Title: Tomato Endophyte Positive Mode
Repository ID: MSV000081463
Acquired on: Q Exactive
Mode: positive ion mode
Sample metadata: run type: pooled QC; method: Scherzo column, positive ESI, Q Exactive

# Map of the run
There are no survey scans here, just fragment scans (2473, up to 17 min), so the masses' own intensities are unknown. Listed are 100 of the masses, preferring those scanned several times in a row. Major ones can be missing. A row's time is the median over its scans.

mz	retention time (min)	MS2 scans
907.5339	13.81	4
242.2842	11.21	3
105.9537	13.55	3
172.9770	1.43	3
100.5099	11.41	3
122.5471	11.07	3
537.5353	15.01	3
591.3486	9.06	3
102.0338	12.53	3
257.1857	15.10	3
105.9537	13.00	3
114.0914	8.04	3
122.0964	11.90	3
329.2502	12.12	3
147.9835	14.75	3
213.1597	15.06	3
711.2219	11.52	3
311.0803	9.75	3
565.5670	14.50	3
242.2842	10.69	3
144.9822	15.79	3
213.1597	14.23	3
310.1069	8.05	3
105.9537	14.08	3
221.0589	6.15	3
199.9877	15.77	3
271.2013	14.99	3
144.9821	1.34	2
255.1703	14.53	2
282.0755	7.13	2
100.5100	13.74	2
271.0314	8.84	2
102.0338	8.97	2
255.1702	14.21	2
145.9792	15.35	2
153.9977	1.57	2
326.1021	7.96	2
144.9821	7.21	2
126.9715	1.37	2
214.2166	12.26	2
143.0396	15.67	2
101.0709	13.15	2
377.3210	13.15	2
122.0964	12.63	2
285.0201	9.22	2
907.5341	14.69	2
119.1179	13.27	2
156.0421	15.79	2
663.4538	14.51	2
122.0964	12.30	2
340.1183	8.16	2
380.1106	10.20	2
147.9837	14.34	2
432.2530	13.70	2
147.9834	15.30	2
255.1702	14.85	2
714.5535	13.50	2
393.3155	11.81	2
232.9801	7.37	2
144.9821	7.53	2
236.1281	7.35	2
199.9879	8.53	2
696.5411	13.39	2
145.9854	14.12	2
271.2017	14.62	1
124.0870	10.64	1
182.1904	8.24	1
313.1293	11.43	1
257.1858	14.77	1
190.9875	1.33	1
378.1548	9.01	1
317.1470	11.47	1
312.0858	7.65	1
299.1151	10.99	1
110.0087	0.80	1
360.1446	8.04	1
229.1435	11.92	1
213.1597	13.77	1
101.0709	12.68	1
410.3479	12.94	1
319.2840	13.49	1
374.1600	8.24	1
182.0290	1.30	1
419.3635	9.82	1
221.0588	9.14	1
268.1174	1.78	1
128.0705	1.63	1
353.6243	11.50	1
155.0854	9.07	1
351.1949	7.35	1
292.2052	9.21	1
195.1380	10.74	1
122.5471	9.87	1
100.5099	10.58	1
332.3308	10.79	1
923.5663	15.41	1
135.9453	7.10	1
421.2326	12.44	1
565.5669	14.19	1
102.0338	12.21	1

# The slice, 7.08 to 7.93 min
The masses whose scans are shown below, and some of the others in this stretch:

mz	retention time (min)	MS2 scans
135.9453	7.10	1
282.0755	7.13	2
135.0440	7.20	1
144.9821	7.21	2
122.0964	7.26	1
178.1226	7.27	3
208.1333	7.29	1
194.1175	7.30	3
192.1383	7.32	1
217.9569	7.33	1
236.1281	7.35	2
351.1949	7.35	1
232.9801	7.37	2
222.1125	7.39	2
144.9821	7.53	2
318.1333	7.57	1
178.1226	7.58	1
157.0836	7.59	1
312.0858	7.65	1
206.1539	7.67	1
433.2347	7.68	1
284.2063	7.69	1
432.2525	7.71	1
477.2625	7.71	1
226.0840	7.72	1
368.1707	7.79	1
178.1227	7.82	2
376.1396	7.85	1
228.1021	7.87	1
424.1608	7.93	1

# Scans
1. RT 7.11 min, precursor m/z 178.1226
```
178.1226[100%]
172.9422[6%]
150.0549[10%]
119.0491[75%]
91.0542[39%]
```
The ion is C11H16NO+. Estimated probability 1.00.
Peaks: m/z 91.0542 C7H7+ loss of C4H9NO | m/z 119.0491 C8H7O+ loss of C3H9N | m/z 178.1226 C11H16NO+ precursor
Ranked candidates for C11H16NO [M]+: [(E)-2-(4-hydroxyphenyl)ethenyl]-trimethylazanium, C[N+](C)(C)C=Cc1ccc(O)cc1: 12% | trimethyl(phenacyl)azanium, C[N+](C)(C)CC(=O)c1ccccc1: 10% | trimethyl-(4-methylbenzoyl)azanium, Cc1ccc(C(=O)[N+](C)(C)C)cc1: 6% | (2-formylphenyl)methyl-trimethylazanium, C[N+](C)(C)Cc1ccccc1C=O: 5% | not listed: 67%

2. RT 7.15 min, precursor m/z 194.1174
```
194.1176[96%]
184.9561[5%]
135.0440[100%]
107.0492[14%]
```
The ion is C11H16NO2+. Estimated probability 1.00.
Peaks: m/z 107.0492 C7H7O+ loss of C4H9NO | m/z 135.0440 C8H7O2+ loss of C3H9N | m/z 194.1176 C11H16NO2+ precursor
Ranked candidates: (4-carboxyphenyl)methyl-trimethylazanium, C[N+](C)(C)Cc1ccc(C(=O)O)cc1 as [M]+: 14% | 2-phenyl-2-(trimethylazaniumyl)acetate, C[N+](C)(C)C(C(=O)[O-])c1ccccc1 as [M+H]+: 3% | C[N+](C)(C)CC(=O)c1ccc(O)cc1 as [M]+ (in silico): 3% | not listed: 80%

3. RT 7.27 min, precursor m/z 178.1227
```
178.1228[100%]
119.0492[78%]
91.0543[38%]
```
The ion is C11H16NO+. Estimated probability 1.00.
Peaks: m/z 91.0543 C7H7+ loss of C4H9NO | m/z 119.0492 C8H7O+ loss of C3H9N | m/z 178.1228 C11H16NO+ precursor
Ranked candidates for C11H16NO [M]+: [(E)-2-(4-hydroxyphenyl)ethenyl]-trimethylazanium, C[N+](C)(C)C=Cc1ccc(O)cc1: 12% | trimethyl(phenacyl)azanium, C[N+](C)(C)CC(=O)c1ccccc1: 10% | trimethyl-(4-methylbenzoyl)azanium, Cc1ccc(C(=O)[N+](C)(C)C)cc1: 6% | (2-formylphenyl)methyl-trimethylazanium, C[N+](C)(C)Cc1ccccc1C=O: 5% | not listed: 67%

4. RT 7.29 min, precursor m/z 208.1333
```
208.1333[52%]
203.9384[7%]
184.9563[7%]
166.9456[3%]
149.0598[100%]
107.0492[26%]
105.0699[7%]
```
The ion is C12H18NO2+. Estimated probability 0.99.
Peaks: m/z 105.0699 C8H9+ | m/z 107.0492 C7H7O+ | m/z 149.0598 C9H9O2+ loss of C3H9N | m/z 208.1333 C12H18NO2+ precursor
Ranked candidates: C[N+](C)(C)Cc1ccc(CC(=O)O)cc1 as [M]+ (in silico): 10% | Phenylalanine betaine, C[N+](C)(C)C(Cc1ccccc1)C(=O)[O-] as [M]+: 5% | not listed: 85%

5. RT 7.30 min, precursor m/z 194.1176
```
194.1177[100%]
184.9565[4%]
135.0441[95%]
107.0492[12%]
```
The ion is C11H16NO2+. Estimated probability 0.99.
Peaks: m/z 107.0492 C7H7O+ loss of C4H9NO | m/z 135.0441 C8H7O2+ loss of C3H9N | m/z 194.1177 C11H16NO2+ precursor

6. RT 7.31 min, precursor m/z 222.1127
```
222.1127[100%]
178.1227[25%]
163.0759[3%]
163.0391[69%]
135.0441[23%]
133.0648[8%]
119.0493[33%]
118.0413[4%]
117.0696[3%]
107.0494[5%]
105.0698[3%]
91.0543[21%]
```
The ion is C12H16NO3+. Estimated probability 0.98.
Peaks: m/z 91.0543 C7H7+ | m/z 105.0698 C8H9+ | m/z 107.0494 C7H7O+ | m/z 117.0696 C9H9+ | m/z 119.0493 C8H7O+ | m/z 133.0648 C9H9O+ loss of C3H7NO2 | m/z 135.0441 C8H7O2+ loss of C4H9NO | m/z 163.0391 C9H7O3+ loss of C3H9N | m/z 178.1227 C11H16NO+ loss of CO2 | m/z 222.1127 C12H16NO3+ precursor

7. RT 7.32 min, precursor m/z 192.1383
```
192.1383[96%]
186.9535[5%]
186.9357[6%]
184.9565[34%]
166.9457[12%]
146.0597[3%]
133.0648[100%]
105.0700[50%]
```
The ion is C12H18NO+. Estimated probability 1.00.
Peaks: m/z 105.0700 C8H9+ loss of C4H9NO | m/z 133.0648 C9H9O+ loss of C3H9N | m/z 192.1383 C12H18NO+ precursor
Ranked candidates for C12H18NO [M]+: (4-acetylphenyl)methyl-trimethylazanium, CC(=O)c1ccc(C[N+](C)(C)C)cc1: 45% | not listed: 55%

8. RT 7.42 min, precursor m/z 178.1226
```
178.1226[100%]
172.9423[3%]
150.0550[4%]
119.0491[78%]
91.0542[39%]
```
The ion is C11H16NO+. Estimated probability 1.00.
Peaks: m/z 91.0542 C7H7+ loss of C4H9NO | m/z 119.0491 C8H7O+ loss of C3H9N | m/z 178.1226 C11H16NO+ precursor
Ranked candidates for C11H16NO [M]+: [(E)-2-(4-hydroxyphenyl)ethenyl]-trimethylazanium, C[N+](C)(C)C=Cc1ccc(O)cc1: 12% | trimethyl(phenacyl)azanium, C[N+](C)(C)CC(=O)c1ccccc1: 10% | trimethyl-(4-methylbenzoyl)azanium, Cc1ccc(C(=O)[N+](C)(C)C)cc1: 6% | (2-formylphenyl)methyl-trimethylazanium, C[N+](C)(C)Cc1ccccc1C=O: 5% | not listed: 67%

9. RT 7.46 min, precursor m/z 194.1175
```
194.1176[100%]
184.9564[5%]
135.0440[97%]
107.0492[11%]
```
The ion is C11H16NO2+. Estimated probability 0.99.
Peaks: m/z 107.0492 C7H7O+ loss of C4H9NO | m/z 135.0440 C8H7O2+ loss of C3H9N | m/z 194.1176 C11H16NO2+ precursor

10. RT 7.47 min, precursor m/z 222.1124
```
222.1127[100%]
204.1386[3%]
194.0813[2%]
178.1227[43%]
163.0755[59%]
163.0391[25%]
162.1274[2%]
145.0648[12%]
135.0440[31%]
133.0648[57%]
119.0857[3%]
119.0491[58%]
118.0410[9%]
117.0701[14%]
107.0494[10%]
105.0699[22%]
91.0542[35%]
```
The ion is C12H16NO3+. Estimated probability 0.98.
Peaks: m/z 91.0542 C7H7+ | m/z 105.0699 C8H9+ | m/z 107.0494 C7H7O+ | m/z 117.0701 C9H9+ | m/z 118.0410 C8H6O+• | m/z 119.0491 C8H7O+ | m/z 119.0857 C9H11+ | m/z 133.0648 C9H9O+ loss of C3H7NO2 | m/z 135.0440 C8H7O2+ loss of C4H9NO | m/z 145.0648 C10H9O+ loss of C2H7NO2 | m/z 163.0391 C9H7O3+ loss of C3H9N | m/z 163.0755 C10H11O2+ loss of C2H5NO | m/z 178.1227 C11H16NO+ loss of CO2 | m/z 222.1127 C12H16NO3+ precursor

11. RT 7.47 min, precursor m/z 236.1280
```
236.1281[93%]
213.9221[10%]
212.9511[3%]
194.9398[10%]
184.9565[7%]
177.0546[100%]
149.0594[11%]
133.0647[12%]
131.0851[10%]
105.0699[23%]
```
The ion is C13H18NO3+. Estimated probability 1.00.
Peaks: m/z 105.0699 C8H9+ | m/z 131.0851 C10H11+ | m/z 133.0647 C9H9O+ | m/z 149.0594 C9H9O2+ loss of C4H9NO | m/z 177.0546 C10H9O3+ loss of C3H9N | m/z 236.1281 C13H18NO3+ precursor

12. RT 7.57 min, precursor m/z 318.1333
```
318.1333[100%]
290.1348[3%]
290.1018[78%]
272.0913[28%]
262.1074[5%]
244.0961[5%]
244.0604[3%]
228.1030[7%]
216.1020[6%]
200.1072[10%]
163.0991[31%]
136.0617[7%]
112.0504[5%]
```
C17H20NO5+; most likely C17H19NO5 as [M+H]+. No structure assigned. Estimated probability 0.84.
Peaks: m/z 163.0991 C10H13NO+• | m/z 200.1072 C13H14NO+ | m/z 216.1020 C13H14NO2+ | m/z 244.0961 C14H14NO3+ loss of C3H6O2 | m/z 262.1074 C14H16NO4+ loss of C3H4O | m/z 272.0913 C15H14NO4+ loss of C2H6O | m/z 290.1018 C15H16NO5+ loss of C2H4 | m/z 318.1333 C17H20NO5+ precursor

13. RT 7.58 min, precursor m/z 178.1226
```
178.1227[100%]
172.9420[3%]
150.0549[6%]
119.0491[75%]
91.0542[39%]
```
The ion is C11H16NO+. Estimated probability 1.00.
Peaks: m/z 91.0542 C7H7+ loss of C4H9NO | m/z 119.0491 C8H7O+ loss of C3H9N | m/z 178.1227 C11H16NO+ precursor
Ranked candidates for C11H16NO [M]+: [(E)-2-(4-hydroxyphenyl)ethenyl]-trimethylazanium, C[N+](C)(C)C=Cc1ccc(O)cc1: 12% | trimethyl(phenacyl)azanium, C[N+](C)(C)CC(=O)c1ccccc1: 10% | trimethyl-(4-methylbenzoyl)azanium, Cc1ccc(C(=O)[N+](C)(C)C)cc1: 6% | (2-formylphenyl)methyl-trimethylazanium, C[N+](C)(C)Cc1ccccc1C=O: 5% | not listed: 67%

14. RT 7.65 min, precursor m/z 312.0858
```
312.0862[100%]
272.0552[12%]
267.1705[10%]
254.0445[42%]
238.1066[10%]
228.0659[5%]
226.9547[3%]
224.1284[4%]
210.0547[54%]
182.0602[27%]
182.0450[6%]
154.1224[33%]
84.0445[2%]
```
Best ion formula, uncertain: C17H14NO5+. Estimated probability 0.62.
Peaks: m/z 84.0445 C4H6NO+ | m/z 182.0450 C8H8NO4+ | m/z 182.0602 C12H8NO+ | m/z 210.0547 C13H8NO2+ | m/z 228.0659 C13H10NO3+ loss of C4H4O2 | m/z 254.0445 C14H8NO4+ loss of C3H6O | m/z 272.0552 C14H10NO5+ loss of C3H4 | m/z 312.0862 C17H14NO5+ precursor
Ranked candidates for C17H13NO5 [M+H]+: CC1(C)OC(=O)C(=Cc2cc3[nH]c4ccccc4c3o2)C(=O)O1 (in silico): 13% | not listed: 87%

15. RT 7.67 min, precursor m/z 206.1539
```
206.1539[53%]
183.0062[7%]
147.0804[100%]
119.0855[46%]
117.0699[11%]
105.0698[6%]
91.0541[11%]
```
The ion is C13H20NO+. Estimated probability 0.99.
Peaks: m/z 91.0541 C7H7+ | m/z 105.0698 C8H9+ | m/z 117.0699 C9H9+ loss of C4H11NO | m/z 119.0855 C9H11+ loss of C4H9NO | m/z 147.0804 C10H11O+ loss of C3H9N | m/z 206.1539 C13H20NO+ precursor

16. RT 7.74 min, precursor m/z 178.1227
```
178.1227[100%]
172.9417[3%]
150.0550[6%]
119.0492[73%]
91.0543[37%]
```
The ion is C11H16NO+. Estimated probability 1.00.
Peaks: m/z 91.0543 C7H7+ loss of C4H9NO | m/z 119.0492 C8H7O+ loss of C3H9N | m/z 178.1227 C11H16NO+ precursor
Ranked candidates for C11H16NO [M]+: [(E)-2-(4-hydroxyphenyl)ethenyl]-trimethylazanium, C[N+](C)(C)C=Cc1ccc(O)cc1: 12% | trimethyl(phenacyl)azanium, C[N+](C)(C)CC(=O)c1ccccc1: 10% | trimethyl-(4-methylbenzoyl)azanium, Cc1ccc(C(=O)[N+](C)(C)C)cc1: 6% | (2-formylphenyl)methyl-trimethylazanium, C[N+](C)(C)Cc1ccccc1C=O: 5% | not listed: 67%

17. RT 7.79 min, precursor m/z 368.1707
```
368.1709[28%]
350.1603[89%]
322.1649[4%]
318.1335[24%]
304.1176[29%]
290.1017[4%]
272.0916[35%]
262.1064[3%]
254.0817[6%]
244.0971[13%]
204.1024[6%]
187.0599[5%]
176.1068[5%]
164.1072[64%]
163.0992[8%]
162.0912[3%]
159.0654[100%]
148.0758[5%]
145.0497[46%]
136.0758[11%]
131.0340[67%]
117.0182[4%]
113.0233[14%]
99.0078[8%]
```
C18H26NO7+; most likely C18H25NO7 as [M+H]+. No structure assigned. Estimated probability 0.85.
Peaks: m/z 99.0078 C4H3O3+ | m/z 113.0233 C5H5O3+ | m/z 131.0340 C5H7O4+ | m/z 136.0758 C8H10NO+ | m/z 145.0497 C6H9O4+ | m/z 148.0758 C9H10NO+ | m/z 159.0654 C7H11O4+ | m/z 164.1072 C10H14NO+ | m/z 176.1068 C11H14NO+ | m/z 187.0599 C8H11O5+ | m/z 204.1024 C12H14NO2+ | m/z 254.0817 C15H12NO3+ | m/z 272.0916 C15H14NO4+ | m/z 290.1017 C15H16NO5+ | m/z 304.1176 C16H18NO5+ | m/z 318.1335 C17H20NO5+ | m/z 350.1603 C18H24NO6+ loss of H2O | m/z 368.1709 C18H26NO7+ precursor

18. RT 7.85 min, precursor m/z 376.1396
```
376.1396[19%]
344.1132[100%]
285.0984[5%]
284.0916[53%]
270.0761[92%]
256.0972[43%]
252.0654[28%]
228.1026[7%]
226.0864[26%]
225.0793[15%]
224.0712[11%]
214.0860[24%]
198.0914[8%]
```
Best ion formula, uncertain: C19H22NO7+. Estimated probability 0.71.
Peaks: m/z 198.0914 C13H12NO+ | m/z 214.0860 C13H12NO2+ | m/z 224.0712 C14H10NO2+ | m/z 225.0793 C14H11NO2+• | m/z 226.0864 C14H12NO2+ | m/z 228.1026 C14H14NO2+ | m/z 256.0972 C15H14NO3+ | m/z 270.0761 C15H12NO4+ | m/z 284.0916 C16H14NO4+ loss of C3H8O3 | m/z 344.1132 C18H18NO6+ loss of CH4O | m/z 376.1396 C19H22NO7+ precursor

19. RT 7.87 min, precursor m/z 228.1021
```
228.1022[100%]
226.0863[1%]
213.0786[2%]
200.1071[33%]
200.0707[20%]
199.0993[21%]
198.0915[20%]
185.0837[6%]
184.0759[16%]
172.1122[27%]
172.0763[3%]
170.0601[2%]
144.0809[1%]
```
Formula only (level 4): ion C14H14NO2+; adduct uncertain.
Peaks: m/z 144.0809 C10H10N+ loss of C4H4O2 | m/z 170.0601 C11H8NO+ loss of C3H6O | m/z 172.0763 C11H10NO+ loss of C3H4O | m/z 172.1122 C12H14N+ loss of C2O2 | m/z 184.0759 C12H10NO+ loss of C2H4O | m/z 185.0837 C12H11NO+• | m/z 198.0915 C13H12NO+ loss of CH2O | m/z 199.0993 C13H13NO+• | m/z 200.0707 C12H10NO2+ loss of C2H4 | m/z 200.1071 C13H14NO+ loss of CO | m/z 228.1022 C14H14NO2+ precursor

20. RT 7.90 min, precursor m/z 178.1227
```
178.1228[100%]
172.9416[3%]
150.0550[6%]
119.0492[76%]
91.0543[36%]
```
The ion is C11H16NO+. Estimated probability 1.00.
Peaks: m/z 91.0543 C7H7+ loss of C4H9NO | m/z 119.0492 C8H7O+ loss of C3H9N | m/z 178.1228 C11H16NO+ precursor
Ranked candidates for C11H16NO [M]+: [(E)-2-(4-hydroxyphenyl)ethenyl]-trimethylazanium, C[N+](C)(C)C=Cc1ccc(O)cc1: 12% | trimethyl(phenacyl)azanium, C[N+](C)(C)CC(=O)c1ccccc1: 10% | trimethyl-(4-methylbenzoyl)azanium, Cc1ccc(C(=O)[N+](C)(C)C)cc1: 6% | (2-formylphenyl)methyl-trimethylazanium, C[N+](C)(C)Cc1ccccc1C=O: 5% | not listed: 67%

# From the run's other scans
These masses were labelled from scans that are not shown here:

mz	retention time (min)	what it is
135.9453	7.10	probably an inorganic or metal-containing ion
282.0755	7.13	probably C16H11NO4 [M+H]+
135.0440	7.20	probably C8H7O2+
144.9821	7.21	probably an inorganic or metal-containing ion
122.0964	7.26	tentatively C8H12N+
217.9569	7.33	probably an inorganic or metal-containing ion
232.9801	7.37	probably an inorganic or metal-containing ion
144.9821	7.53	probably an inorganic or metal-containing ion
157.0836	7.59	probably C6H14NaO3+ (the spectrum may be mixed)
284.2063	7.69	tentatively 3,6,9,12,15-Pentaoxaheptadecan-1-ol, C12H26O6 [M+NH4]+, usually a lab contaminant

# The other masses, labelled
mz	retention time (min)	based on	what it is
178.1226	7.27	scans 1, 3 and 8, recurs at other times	C11H16NO+ (perhaps background, or a peak's tail)
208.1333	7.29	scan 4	C12H18NO2+
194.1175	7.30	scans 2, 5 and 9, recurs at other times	C11H16NO2+ (perhaps background, or a peak's tail)
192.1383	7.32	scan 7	C12H18NO+
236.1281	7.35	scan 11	C13H18NO3+
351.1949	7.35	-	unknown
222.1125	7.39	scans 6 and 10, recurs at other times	C12H16NO3+ (perhaps background, or a peak's tail)
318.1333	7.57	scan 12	probably C17H19NO5 [M+H]+
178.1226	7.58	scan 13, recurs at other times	C11H16NO+ (perhaps background, or a peak's tail)
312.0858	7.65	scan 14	tentatively C17H14NO5+
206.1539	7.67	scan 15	C13H20NO+
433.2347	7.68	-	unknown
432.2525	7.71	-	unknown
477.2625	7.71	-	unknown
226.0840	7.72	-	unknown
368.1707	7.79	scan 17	probably C18H25NO7 [M+H]+
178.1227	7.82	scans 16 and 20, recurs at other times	C11H16NO+ (perhaps background, or a peak's tail)
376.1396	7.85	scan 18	tentatively C19H22NO7+
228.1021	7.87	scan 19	C14H14NO2+
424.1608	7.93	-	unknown